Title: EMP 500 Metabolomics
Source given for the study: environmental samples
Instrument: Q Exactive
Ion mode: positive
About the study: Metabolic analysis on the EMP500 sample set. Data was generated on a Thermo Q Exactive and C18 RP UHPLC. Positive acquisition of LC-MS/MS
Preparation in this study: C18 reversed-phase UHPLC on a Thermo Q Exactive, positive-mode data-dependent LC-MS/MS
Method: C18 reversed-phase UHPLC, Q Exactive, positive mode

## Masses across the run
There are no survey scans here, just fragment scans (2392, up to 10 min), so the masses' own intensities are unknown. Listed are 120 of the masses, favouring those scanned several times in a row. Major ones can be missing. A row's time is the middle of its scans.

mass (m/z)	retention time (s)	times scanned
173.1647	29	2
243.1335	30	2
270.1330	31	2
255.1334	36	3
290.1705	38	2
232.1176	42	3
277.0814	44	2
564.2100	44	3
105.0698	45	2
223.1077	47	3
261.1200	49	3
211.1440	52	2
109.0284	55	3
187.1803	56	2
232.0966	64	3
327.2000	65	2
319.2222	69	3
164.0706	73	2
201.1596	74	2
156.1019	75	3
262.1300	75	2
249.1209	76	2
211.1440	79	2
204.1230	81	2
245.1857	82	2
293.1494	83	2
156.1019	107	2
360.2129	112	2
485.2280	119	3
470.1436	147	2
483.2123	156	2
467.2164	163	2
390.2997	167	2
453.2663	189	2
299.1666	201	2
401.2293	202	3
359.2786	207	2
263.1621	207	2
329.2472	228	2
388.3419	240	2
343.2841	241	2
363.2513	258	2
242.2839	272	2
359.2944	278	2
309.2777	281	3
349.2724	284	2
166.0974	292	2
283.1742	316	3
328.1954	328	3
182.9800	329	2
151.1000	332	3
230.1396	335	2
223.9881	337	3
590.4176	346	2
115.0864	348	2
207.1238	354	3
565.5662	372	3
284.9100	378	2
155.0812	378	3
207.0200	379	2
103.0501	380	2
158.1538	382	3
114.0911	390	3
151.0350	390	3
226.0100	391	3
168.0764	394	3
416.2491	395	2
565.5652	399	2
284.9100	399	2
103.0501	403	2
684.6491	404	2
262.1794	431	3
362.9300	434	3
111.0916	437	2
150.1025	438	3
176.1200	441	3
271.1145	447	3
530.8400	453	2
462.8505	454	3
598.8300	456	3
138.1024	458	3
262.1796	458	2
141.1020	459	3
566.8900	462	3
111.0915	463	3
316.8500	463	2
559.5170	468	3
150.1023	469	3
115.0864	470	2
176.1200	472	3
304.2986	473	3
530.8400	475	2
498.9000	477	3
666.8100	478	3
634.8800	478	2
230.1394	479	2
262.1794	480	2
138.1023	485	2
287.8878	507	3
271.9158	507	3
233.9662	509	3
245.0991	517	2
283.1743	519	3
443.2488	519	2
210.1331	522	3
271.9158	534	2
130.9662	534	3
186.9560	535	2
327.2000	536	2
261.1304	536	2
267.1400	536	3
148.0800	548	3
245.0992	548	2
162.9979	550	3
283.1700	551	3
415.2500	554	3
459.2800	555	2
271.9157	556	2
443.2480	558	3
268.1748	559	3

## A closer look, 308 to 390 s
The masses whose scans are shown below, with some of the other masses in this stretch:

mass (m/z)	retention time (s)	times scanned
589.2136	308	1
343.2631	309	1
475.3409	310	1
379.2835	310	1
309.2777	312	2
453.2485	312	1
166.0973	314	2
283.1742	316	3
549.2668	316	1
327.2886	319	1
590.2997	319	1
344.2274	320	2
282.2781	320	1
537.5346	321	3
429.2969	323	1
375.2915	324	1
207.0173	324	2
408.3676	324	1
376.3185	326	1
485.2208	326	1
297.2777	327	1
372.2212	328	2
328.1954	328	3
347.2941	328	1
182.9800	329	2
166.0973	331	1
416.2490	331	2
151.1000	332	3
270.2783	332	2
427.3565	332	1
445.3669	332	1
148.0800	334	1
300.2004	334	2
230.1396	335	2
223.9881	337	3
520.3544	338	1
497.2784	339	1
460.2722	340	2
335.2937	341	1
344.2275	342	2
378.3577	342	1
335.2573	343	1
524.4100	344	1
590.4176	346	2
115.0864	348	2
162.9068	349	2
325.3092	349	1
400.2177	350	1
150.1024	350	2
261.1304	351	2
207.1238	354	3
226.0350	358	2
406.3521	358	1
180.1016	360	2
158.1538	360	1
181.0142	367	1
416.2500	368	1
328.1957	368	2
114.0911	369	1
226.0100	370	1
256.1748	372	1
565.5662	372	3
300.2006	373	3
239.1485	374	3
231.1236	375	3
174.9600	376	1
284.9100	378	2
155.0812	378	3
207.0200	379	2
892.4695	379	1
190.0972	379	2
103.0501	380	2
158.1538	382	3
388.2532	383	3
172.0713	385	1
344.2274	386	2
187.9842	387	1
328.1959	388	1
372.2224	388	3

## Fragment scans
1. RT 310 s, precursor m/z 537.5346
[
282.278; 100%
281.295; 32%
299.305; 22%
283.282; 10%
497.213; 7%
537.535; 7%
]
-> Tentatively N-[2-(hexadecanoylamino)ethyl]hexadecanamide, CCCCCCCCCCCCCCCC(=O)NCCNC(=O)CCCCCCCCCCCCCCC or a related isomer (C34H68N2O2, [M+H]+). Likely class: Fatty Acyls.
Peak formulas, by exact mass: m/z 537.535 precursor; m/z 299.305 C18H39N2O+; m/z 282.278 C18H36NO+; m/z 281.295 C18H37N2+

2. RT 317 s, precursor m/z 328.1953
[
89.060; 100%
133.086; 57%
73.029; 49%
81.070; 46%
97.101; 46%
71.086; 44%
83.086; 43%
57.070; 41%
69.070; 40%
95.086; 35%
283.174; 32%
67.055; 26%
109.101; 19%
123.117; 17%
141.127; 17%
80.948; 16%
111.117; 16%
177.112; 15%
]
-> [M+NH4]+ of C13H26O8; best candidate, uncertain: O=COCCOCCOCCOCCOCCOCCO. Likely class: Carboxylic acids and derivatives. This scan alone may not settle the call.
Structure candidates for C13H26O8 [M+NH4]+, most likely first: 0.65 O=COCCOCCOCCOCCOCCOCCO; 0.35 none of these
Peak formulas, by exact mass: m/z 283.174 C12H27O7+ loss of CH3NO; m/z 177.112 C8H17O4+; m/z 141.127 C9H17O+; m/z 133.086 C6H13O3+; m/z 123.117 C9H15+; m/z 111.117 C8H15+; m/z 109.101 C8H13+; m/z 97.101 C7H13+; m/z 95.086 C7H11+; m/z 89.060 C4H9O2+; m/z 83.086 C6H11+; m/z 81.070 C6H9+; m/z 73.029 C3H5O2+; m/z 71.086 C5H11+; m/z 69.070 C5H9+; m/z 67.055 C5H7+; m/z 57.070 C4H9+

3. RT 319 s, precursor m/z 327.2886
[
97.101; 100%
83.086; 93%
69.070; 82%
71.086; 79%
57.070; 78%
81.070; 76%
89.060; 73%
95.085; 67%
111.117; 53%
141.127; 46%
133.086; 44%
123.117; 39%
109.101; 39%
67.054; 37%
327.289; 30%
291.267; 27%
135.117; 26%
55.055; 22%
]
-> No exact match. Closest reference: 9,10-Dihydroxystearic acid, CCCCCCCCC(O)C(O)CCCCCCCC(=O)O ([M+H-H2O]+ 299.2581), shifted by +28.0313 (+C2H4). That gives C20H39O3+. The scaffold is a hypothesis.
Peak formulas, by exact mass: m/z 327.289 precursor; m/z 291.267 C20H35O+ loss of 2 H2O; m/z 141.127 C9H17O+; m/z 123.117 C9H15+; m/z 111.117 C8H15+; m/z 109.101 C8H13+; m/z 97.101 C7H13+; m/z 95.085 C7H11+; m/z 83.086 C6H11+; m/z 81.070 C6H9+; m/z 71.086 C5H11+; m/z 69.070 C5H9+; m/z 67.054 C5H7+; m/z 57.070 C4H9+; m/z 55.055 C4H7+

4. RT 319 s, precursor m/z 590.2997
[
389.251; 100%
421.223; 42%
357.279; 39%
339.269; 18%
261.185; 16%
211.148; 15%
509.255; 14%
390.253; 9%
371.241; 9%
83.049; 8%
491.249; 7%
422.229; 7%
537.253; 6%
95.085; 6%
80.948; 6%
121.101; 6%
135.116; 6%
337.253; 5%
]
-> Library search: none. No formula scored well. Small ions: 135.116 C10H15+, 121.101 C9H13+, 95.085 C7H11+, 83.049 C5H7O+.

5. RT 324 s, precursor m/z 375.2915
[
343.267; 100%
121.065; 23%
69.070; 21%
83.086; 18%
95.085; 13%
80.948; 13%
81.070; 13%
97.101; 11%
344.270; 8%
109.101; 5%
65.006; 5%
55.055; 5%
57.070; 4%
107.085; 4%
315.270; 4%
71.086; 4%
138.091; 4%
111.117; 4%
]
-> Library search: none. Candidate ion formulas, none certain: C21H43O3S+ 0.65. The first would be C21H42O3S as [M+H]+. Under C21H43O3S+: fragments: 343.267 C20H39O2S+, 315.270 C19H39OS+, 121.065 C8H9O+, 109.101 C8H13+, 107.085 C8H11+, 97.101 C7H13+, 95.085 C7H11+, 83.086 C6H11+, 81.070 C6H9+, 71.086 C5H11+, 69.070 C5H9+, 65.006 CH5OS+, 57.070 C4H9+, 55.055 C4H7+. Losses from the precursor: CH4O to 343.267.

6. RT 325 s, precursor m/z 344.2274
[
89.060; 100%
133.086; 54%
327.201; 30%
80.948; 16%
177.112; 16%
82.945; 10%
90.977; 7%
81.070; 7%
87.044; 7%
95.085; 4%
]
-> Best structure, with high confidence: heptaethylene glycol, OCCOCCOCCOCCOCCOCCOCCO (C14H30O8, [M+NH4]+).
Structure candidates for C14H30O8 [M+NH4]+, most likely first: 0.93 heptaethylene glycol, OCCOCCOCCOCCOCCOCCOCCO; 0.07 none of these
Peak formulas, by exact mass: m/z 327.201 C14H31O8+ loss of NH3; m/z 177.112 C8H17O4+ from *CCOCCOCCOCCO; m/z 133.086 C6H13O3+ from *CCOCCOCCO; m/z 89.060 C4H9O2+ from *CCOCCO; m/z 87.044 C4H7O2+; m/z 81.070 C6H9+

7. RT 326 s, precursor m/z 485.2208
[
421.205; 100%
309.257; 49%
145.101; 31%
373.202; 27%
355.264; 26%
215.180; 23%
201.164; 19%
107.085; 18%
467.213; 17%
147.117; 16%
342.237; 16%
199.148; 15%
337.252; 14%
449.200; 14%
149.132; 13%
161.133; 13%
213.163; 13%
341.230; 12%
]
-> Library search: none. Candidate ion formulas, none certain: C25H33N4O4S+ 0.15. Losses from the precursor: 2 H2O to 449.200, CH2O2 + H2O to 421.205. Small ions: 161.133 C12H17+, 149.132 C11H17+, 147.117 C11H15+, 145.101 C11H13+, 107.085 C8H11+.

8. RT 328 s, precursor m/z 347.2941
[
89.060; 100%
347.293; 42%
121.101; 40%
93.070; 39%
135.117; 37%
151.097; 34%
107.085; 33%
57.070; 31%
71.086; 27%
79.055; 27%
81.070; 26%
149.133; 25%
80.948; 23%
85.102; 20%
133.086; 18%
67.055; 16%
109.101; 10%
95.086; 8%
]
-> Best ion formula, uncertain: C23H39O2+.
Peak formulas, by exact mass: m/z 347.293 precursor; m/z 149.133 C11H17+; m/z 135.117 C10H15+; m/z 121.101 C9H13+; m/z 109.101 C8H13+; m/z 107.085 C8H11+; m/z 95.086 C7H11+; m/z 93.070 C7H9+; m/z 85.102 C6H13+; m/z 81.070 C6H9+; m/z 79.055 C6H7+; m/z 71.086 C5H11+; m/z 67.055 C5H7+; m/z 57.070 C4H9+

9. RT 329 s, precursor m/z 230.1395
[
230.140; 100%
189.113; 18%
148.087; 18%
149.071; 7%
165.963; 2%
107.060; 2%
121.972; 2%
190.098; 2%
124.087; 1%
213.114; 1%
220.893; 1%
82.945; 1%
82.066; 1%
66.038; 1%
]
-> Composition C12H16N5+; not identified further.
Peak formulas, by exact mass: m/z 230.140 precursor; m/z 213.114 C12H13N4+ loss of NH3; m/z 189.113 C10H13N4+ loss of C2H3N; m/z 148.087 C8H10N3+ loss of C4H6N2; m/z 124.087 C6H10N3+; m/z 107.060 C6H7N2+; m/z 82.066 C5H8N+

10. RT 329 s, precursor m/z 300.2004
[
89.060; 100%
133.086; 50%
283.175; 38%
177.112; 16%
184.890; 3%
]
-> Best structure, with high confidence: Hexaethylene glycol, OCCOCCOCCOCCOCCOCCO (C12H26O7, [M+NH4]+). Likely class: Organooxygen compounds.
Structure candidates for C12H26O7 [M+NH4]+, most likely first: 0.94 Hexaethylene glycol, OCCOCCOCCOCCOCCOCCO; 0.06 none of these
Peak formulas, by exact mass: m/z 283.175 C12H27O7+ loss of NH3; m/z 133.086 C6H13O3+ from *CCOCCOCCO; m/z 89.060 C4H9O2+ from *CCOCCO

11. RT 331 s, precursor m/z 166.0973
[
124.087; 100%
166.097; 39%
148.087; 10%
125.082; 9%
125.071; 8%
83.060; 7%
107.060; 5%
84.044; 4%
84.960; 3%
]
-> Composition C8H12N3O+; not identified further.
Peak formulas, by exact mass: m/z 166.097 precursor; m/z 148.087 C8H10N3+ loss of H2O; m/z 125.071 C6H9N2O+ loss of C2H3N; m/z 124.087 C6H10N3+ loss of C2H2O; m/z 107.060 C6H7N2+ loss of C2H5NO; m/z 84.044 C4H6NO+ loss of C4H6N2; m/z 83.060 C4H7N2+ loss of C4H5NO

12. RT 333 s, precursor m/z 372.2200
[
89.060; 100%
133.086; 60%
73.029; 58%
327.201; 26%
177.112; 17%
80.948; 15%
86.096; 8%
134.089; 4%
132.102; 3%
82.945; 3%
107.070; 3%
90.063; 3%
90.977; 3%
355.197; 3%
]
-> C15H34NO9+; most likely C15H30O9 as [M+NH4]+. No structure assigned. Likely class: Carboxylic acids and derivatives.
Structure candidates for C15H30O9 [M+NH4]+, most likely first: 0.22 O=COCCOCCOCCOCCOCCOCCOCCO (in silico); 0.05 O=C(O)CCOCCOCCOCCOCCOCCOCCO; 0.73 none of these
Peak formulas, by exact mass: m/z 327.201 C14H31O8+ loss of CH3NO; m/z 177.112 C8H17O4+; m/z 133.086 C6H13O3+; m/z 89.060 C4H9O2+; m/z 73.029 C3H5O2+

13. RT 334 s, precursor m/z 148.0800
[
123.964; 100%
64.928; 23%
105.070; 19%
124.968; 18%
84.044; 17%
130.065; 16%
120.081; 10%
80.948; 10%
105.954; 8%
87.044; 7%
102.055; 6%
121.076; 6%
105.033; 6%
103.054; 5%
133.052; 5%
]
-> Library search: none. No formula scored well.

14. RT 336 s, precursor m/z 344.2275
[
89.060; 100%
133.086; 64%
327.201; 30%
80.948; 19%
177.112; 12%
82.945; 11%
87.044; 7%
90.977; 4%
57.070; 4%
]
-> Best structure, with high confidence: heptaethylene glycol, OCCOCCOCCOCCOCCOCCOCCO (C14H30O8, [M+NH4]+).
Structure candidates for C14H30O8 [M+NH4]+, most likely first: 0.94 heptaethylene glycol, OCCOCCOCCOCCOCCOCCOCCO; 0.06 none of these
Peak formulas, by exact mass: m/z 327.201 C14H31O8+ loss of NH3; m/z 177.112 C8H17O4+ from *CCOCCOCCOCCO; m/z 133.086 C6H13O3+ from *CCOCCOCCO; m/z 89.060 C4H9O2+ from *CCOCCO; m/z 87.044 C4H7O2+

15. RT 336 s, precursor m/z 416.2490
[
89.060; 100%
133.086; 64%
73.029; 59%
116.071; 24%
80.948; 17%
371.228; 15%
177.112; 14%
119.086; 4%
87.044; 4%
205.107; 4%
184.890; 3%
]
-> Composition C17H38NO10+; not identified further. Likely class: Carboxylic acids and derivatives.
Peak formulas, by exact mass: m/z 371.228 C16H35O9+ loss of CH3NO; m/z 177.112 C8H17O4+; m/z 133.086 C6H13O3+; m/z 119.086 C9H11+; m/z 89.060 C4H9O2+; m/z 87.044 C4H7O2+; m/z 73.029 C3H5O2+

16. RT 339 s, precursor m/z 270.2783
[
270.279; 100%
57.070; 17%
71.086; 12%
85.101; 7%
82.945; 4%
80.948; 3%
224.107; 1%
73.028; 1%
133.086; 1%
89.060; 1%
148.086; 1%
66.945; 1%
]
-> Composition C17H36NO+; not identified further.
Peak formulas, by exact mass: m/z 270.279 precursor; m/z 85.101 C6H13+; m/z 71.086 C5H11+; m/z 57.070 C4H9+

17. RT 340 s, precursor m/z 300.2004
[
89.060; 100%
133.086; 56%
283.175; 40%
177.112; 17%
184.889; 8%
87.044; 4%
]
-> Best structure, with high confidence: Hexaethylene glycol, OCCOCCOCCOCCOCCOCCO (C12H26O7, [M+NH4]+).
Structure candidates for C12H26O7 [M+NH4]+, most likely first: 0.94 Hexaethylene glycol, OCCOCCOCCOCCOCCOCCO; 0.06 none of these
Peak formulas, by exact mass: m/z 283.175 C12H27O7+ loss of NH3; m/z 133.086 C6H13O3+ from *CCOCCOCCO; m/z 89.060 C4H9O2+ from *CCOCCO

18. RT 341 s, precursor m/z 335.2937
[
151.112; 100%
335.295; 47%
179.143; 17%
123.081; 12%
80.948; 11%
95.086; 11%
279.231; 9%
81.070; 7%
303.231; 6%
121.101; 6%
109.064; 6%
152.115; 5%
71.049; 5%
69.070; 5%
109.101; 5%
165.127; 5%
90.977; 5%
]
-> C22H39O2+; most likely C22H38O2 as [M+H]+. No structure assigned.
Peak formulas, by exact mass: m/z 335.295 precursor; m/z 279.231 C18H31O2+ loss of C4H8; m/z 179.143 C12H19O+; m/z 165.127 C11H17O+; m/z 151.112 C10H15O+; m/z 123.081 C8H11O+; m/z 121.101 C9H13+; m/z 109.101 C8H13+; m/z 109.064 C7H9O+; m/z 95.086 C7H11+; m/z 81.070 C6H9+; m/z 71.049 C4H7O+; m/z 69.070 C5H9+

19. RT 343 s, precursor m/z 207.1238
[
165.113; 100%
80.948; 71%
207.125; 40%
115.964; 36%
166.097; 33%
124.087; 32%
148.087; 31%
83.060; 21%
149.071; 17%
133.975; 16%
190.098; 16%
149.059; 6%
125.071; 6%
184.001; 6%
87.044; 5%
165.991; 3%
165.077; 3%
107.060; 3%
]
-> Composition C10H15N4O+; not identified further.
Peak formulas, by exact mass: m/z 207.125 precursor; m/z 190.098 C10H12N3O+ loss of NH3; m/z 166.097 C8H12N3O+ loss of C2H3N; m/z 165.113 C8H13N4+ loss of C2H2O; m/z 149.071 C8H9N2O+ loss of C2H6N2; m/z 148.087 C8H10N3+ loss of C2H5NO; m/z 125.071 C6H9N2O+ loss of C4H6N2; m/z 124.087 C6H10N3+ loss of C4H5NO; m/z 83.060 C4H7N2+

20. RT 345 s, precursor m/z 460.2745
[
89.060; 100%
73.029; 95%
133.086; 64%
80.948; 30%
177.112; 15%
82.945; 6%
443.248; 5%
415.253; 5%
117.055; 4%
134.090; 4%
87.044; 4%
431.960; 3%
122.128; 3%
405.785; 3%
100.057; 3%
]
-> C19H42NO11+; most likely C19H38O11 as [M+NH4]+. No structure assigned. Likely class: Carboxylic acids and derivatives.
Structure candidates for C19H38O11 [M+NH4]+, most likely first: 0.21 O=COCCOCCOCCOCCOCCOCCOCCOCCOCCO (in silico); 0.79 none of these
Peak formulas, by exact mass: m/z 443.248 C19H39O11+ loss of NH3; m/z 415.253 C18H39O10+ loss of CH3NO; m/z 177.112 C8H17O4+; m/z 133.086 C6H13O3+; m/z 89.060 C4H9O2+; m/z 73.029 C3H5O2+

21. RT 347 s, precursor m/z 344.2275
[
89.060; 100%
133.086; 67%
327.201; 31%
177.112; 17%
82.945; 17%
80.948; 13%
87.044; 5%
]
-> Best structure, with high confidence: heptaethylene glycol, OCCOCCOCCOCCOCCOCCOCCO (C14H30O8, [M+NH4]+). Likely class: Organooxygen compounds.
Structure candidates for C14H30O8 [M+NH4]+, most likely first: 0.95 heptaethylene glycol, OCCOCCOCCOCCOCCOCCOCCO; 0.05 none of these
Peak formulas, by exact mass: m/z 327.201 C14H31O8+ loss of NH3; m/z 177.112 C8H17O4+ from *CCOCCOCCOCCO; m/z 133.086 C6H13O3+ from *CCOCCOCCO; m/z 89.060 C4H9O2+ from *CCOCCO; m/z 87.044 C4H7O2+

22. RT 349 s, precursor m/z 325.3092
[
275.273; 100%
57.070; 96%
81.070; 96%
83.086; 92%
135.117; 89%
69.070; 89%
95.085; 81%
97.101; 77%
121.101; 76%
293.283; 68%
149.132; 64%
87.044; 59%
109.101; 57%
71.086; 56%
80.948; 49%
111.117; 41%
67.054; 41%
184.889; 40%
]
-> Composition C21H41O2+; not identified further.
Peak formulas, by exact mass: m/z 293.283 C20H37O+ loss of CH4O; m/z 275.273 C20H35+; m/z 149.132 C11H17+; m/z 135.117 C10H15+; m/z 121.101 C9H13+; m/z 111.117 C8H15+; m/z 109.101 C8H13+; m/z 97.101 C7H13+; m/z 95.085 C7H11+; m/z 87.044 C4H7O2+; m/z 83.086 C6H11+; m/z 81.070 C6H9+; m/z 71.086 C5H11+; m/z 69.070 C5H9+; m/z 67.054 C5H7+; m/z 57.070 C4H9+

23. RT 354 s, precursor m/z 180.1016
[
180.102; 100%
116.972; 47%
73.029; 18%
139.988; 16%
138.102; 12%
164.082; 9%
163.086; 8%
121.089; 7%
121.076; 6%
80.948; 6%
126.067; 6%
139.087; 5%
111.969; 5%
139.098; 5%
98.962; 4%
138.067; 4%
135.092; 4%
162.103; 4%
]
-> Best ion formula, uncertain: C10H14NO2+.

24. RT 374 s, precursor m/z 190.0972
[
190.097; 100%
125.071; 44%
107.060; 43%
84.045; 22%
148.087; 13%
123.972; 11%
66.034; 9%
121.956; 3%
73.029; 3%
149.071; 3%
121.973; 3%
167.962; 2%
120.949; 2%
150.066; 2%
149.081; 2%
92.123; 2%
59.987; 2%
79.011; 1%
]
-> Composition C10H12N3O+; not identified further.
Peak formulas, by exact mass: m/z 190.097 precursor; m/z 150.066 C7H8N3O+ loss of C3H4; m/z 149.071 C8H9N2O+ loss of C2H3N; m/z 148.087 C8H10N3+ loss of C2H2O; m/z 125.071 C6H9N2O+ loss of C4H3N; m/z 107.060 C6H7N2+ loss of C4H5NO; m/z 84.045 C4H6NO+; m/z 66.034 C4H4N+

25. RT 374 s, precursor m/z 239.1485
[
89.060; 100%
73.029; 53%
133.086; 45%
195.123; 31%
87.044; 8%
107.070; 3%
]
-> Composition C10H23O6+; not identified further. Likely class: Organooxygen compounds.
Peak formulas, by exact mass: m/z 195.123 C8H19O5+ loss of C2H4O; m/z 133.086 C6H13O3+; m/z 89.060 C4H9O2+; m/z 87.044 C4H7O2+; m/z 73.029 C3H5O2+

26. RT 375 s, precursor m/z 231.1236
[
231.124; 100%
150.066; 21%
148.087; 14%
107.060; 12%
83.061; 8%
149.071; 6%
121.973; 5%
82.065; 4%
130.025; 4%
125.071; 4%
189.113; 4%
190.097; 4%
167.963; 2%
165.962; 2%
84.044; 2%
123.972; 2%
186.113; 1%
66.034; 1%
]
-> C12H15N4O+; most likely C12H14N4O as [M+H]+. No structure assigned.
Structure candidates for C12H14N4O [M+H]+, most likely first: 0.06 Cc1cc(-n2c(C)nc(C)cc2=O)nc(C)n1 (in silico); 0.04 Cc1cc(N2N=C(C3CC3)CC2=O)nc(C)n1; 0.90 none of these
Peak formulas, by exact mass: m/z 231.124 precursor; m/z 190.097 C10H12N3O+ loss of C2H3N; m/z 189.113 C10H13N4+ loss of C2H2O; m/z 150.066 C7H8N3O+ loss of C5H7N; m/z 149.071 C8H9N2O+ loss of C4H6N2; m/z 148.087 C8H10N3+ loss of C4H5NO; m/z 125.071 C6H9N2O+; m/z 107.060 C6H7N2+; m/z 84.044 C4H6NO+; m/z 83.061 C4H7N2+; m/z 82.065 C5H8N+; m/z 66.034 C4H4N+

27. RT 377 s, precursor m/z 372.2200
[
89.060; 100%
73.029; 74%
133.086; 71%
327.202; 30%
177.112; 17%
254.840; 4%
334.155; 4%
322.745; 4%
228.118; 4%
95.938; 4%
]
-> C15H34NO9+; most likely C15H30O9 as [M+NH4]+. No structure assigned.
Structure candidates for C15H30O9 [M+NH4]+, most likely first: 0.22 O=COCCOCCOCCOCCOCCOCCOCCO (in silico); 0.05 O=C(O)CCOCCOCCOCCOCCOCCOCCO; 0.73 none of these
Peak formulas, by exact mass: m/z 327.202 C14H31O8+ loss of CH3NO; m/z 177.112 C8H17O4+; m/z 133.086 C6H13O3+; m/z 89.060 C4H9O2+; m/z 73.029 C3H5O2+

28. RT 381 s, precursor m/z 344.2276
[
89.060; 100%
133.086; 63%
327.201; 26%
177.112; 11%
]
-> Best structure, with high confidence: heptaethylene glycol, OCCOCCOCCOCCOCCOCCOCCO (C14H30O8, [M+NH4]+).
Structure candidates for C14H30O8 [M+NH4]+, most likely first: 0.95 heptaethylene glycol, OCCOCCOCCOCCOCCOCCOCCO; 0.05 none of these
Peak formulas, by exact mass: m/z 327.201 C14H31O8+ loss of NH3; m/z 177.112 C8H17O4+ from *CCOCCOCCOCCO; m/z 133.086 C6H13O3+ from *CCOCCOCCO; m/z 89.060 C4H9O2+ from *CCOCCO

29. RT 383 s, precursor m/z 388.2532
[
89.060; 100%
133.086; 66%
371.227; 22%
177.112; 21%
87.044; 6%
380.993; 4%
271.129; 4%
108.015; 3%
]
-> Best structure, with high confidence: Octaethylene glycol, OCCOCCOCCOCCOCCOCCOCCOCCO (C16H34O9, [M+NH4]+). Likely class: Organooxygen compounds.
Structure candidates for C16H34O9 [M+NH4]+, most likely first: 0.90 Octaethylene glycol, OCCOCCOCCOCCOCCOCCOCCOCCO; 0.10 none of these
Peak formulas, by exact mass: m/z 371.227 C16H35O9+ loss of NH3; m/z 177.112 C8H17O4+ from *CCOCCOCCOCCO; m/z 133.086 C6H13O3+ from *CCOCCOCCO; m/z 89.060 C4H9O2+ from *CCOCCO; m/z 87.044 C4H7O2+

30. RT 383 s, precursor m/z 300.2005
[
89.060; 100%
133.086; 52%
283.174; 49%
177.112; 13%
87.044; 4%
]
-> Best structure, with high confidence: Hexaethylene glycol, OCCOCCOCCOCCOCCOCCO (C12H26O7, [M+NH4]+). Likely class: Organooxygen compounds.
Structure candidates for C12H26O7 [M+NH4]+, most likely first: 0.94 Hexaethylene glycol, OCCOCCOCCOCCOCCOCCO; 0.06 none of these
Peak formulas, by exact mass: m/z 283.174 C12H27O7+ loss of NH3; m/z 133.086 C6H13O3+ from *CCOCCOCCO; m/z 89.060 C4H9O2+ from *CCOCCO; m/z 87.044 C4H7O2+

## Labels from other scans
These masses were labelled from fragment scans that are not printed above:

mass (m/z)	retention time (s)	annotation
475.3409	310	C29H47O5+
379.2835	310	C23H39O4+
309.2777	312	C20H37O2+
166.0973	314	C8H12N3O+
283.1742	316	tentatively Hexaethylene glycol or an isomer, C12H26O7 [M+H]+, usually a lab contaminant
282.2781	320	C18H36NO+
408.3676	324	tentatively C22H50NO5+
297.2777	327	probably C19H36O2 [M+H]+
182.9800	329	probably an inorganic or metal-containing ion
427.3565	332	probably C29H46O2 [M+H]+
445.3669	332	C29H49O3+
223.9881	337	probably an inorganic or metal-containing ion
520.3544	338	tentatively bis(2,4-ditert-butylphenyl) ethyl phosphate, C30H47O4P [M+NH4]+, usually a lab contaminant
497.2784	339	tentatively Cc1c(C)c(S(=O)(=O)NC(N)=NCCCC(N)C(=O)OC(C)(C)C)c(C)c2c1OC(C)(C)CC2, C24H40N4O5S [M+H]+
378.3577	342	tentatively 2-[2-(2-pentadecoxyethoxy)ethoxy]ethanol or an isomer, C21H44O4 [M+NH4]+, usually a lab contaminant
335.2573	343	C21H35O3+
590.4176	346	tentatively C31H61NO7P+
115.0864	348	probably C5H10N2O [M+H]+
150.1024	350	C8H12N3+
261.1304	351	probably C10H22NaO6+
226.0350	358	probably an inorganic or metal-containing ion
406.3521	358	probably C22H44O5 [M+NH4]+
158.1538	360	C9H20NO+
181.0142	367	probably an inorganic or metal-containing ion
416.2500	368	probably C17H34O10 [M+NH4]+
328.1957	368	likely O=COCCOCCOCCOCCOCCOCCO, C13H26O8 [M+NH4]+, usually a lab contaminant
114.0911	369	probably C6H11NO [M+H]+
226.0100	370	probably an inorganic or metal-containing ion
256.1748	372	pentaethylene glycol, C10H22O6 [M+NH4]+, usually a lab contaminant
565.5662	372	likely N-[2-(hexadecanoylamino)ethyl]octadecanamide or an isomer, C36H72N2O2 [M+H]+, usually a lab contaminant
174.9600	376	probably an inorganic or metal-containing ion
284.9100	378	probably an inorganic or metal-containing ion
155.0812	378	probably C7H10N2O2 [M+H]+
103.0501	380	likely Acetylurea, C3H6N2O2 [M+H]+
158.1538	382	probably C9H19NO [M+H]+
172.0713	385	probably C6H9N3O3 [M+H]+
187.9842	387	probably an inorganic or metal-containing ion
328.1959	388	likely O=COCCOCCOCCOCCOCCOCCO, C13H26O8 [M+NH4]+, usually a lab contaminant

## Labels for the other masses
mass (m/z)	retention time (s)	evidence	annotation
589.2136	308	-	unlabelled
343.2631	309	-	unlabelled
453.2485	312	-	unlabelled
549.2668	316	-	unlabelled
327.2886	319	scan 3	C20H39O3+
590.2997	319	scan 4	unlabelled
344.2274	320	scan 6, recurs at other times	heptaethylene glycol, C14H30O8 [M+NH4]+, usually a lab contaminant (perhaps background, or a peak's tail)
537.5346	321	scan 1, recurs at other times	tentatively N-[2-(hexadecanoylamino)ethyl]hexadecanamide or an isomer, C34H68N2O2 [M+H]+, usually a lab contaminant (perhaps background, or a peak's tail)
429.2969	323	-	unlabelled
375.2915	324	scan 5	unlabelled
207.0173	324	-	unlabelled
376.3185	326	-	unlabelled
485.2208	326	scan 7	unlabelled
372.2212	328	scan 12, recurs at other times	probably C15H30O9 [M+NH4]+ (perhaps background, or a peak's tail)
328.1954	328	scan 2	tentatively O=COCCOCCOCCOCCOCCOCCO, C13H26O8 [M+NH4]+, usually a lab contaminant
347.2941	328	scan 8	tentatively C23H39O2+
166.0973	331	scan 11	C8H12N3O+
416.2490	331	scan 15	C17H38NO10+
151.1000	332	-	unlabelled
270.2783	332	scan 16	C17H36NO+
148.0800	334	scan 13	unlabelled
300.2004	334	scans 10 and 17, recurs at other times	Hexaethylene glycol, C12H26O7 [M+NH4]+, usually a lab contaminant (perhaps background, or a peak's tail)
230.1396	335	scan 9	C12H16N5+
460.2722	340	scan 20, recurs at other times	probably C19H38O11 [M+NH4]+ (perhaps background, or a peak's tail)
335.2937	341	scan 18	probably C22H38O2 [M+H]+
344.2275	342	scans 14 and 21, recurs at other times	heptaethylene glycol, C14H30O8 [M+NH4]+, usually a lab contaminant (perhaps background, or a peak's tail)
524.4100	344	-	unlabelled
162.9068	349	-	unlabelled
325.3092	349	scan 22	C21H41O2+
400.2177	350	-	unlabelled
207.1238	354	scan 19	C10H15N4O+
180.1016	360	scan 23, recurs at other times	tentatively C10H14NO2+ (perhaps background, or a peak's tail)
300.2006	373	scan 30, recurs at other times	Hexaethylene glycol, C12H26O7 [M+NH4]+, usually a lab contaminant (perhaps background, or a peak's tail)
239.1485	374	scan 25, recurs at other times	C10H23O6+ (perhaps background, or a peak's tail)
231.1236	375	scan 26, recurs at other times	probably C12H14N4O [M+H]+ (perhaps background, or a peak's tail)
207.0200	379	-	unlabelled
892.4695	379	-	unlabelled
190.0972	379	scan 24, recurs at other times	C10H12N3O+ (perhaps background, or a peak's tail)
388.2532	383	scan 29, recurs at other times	Octaethylene glycol, C16H34O9 [M+NH4]+, usually a lab contaminant (perhaps background, or a peak's tail)
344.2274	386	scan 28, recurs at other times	heptaethylene glycol, C14H30O8 [M+NH4]+, usually a lab contaminant (perhaps background, or a peak's tail)
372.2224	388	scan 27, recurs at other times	probably C15H30O9 [M+NH4]+ (perhaps background, or a peak's tail)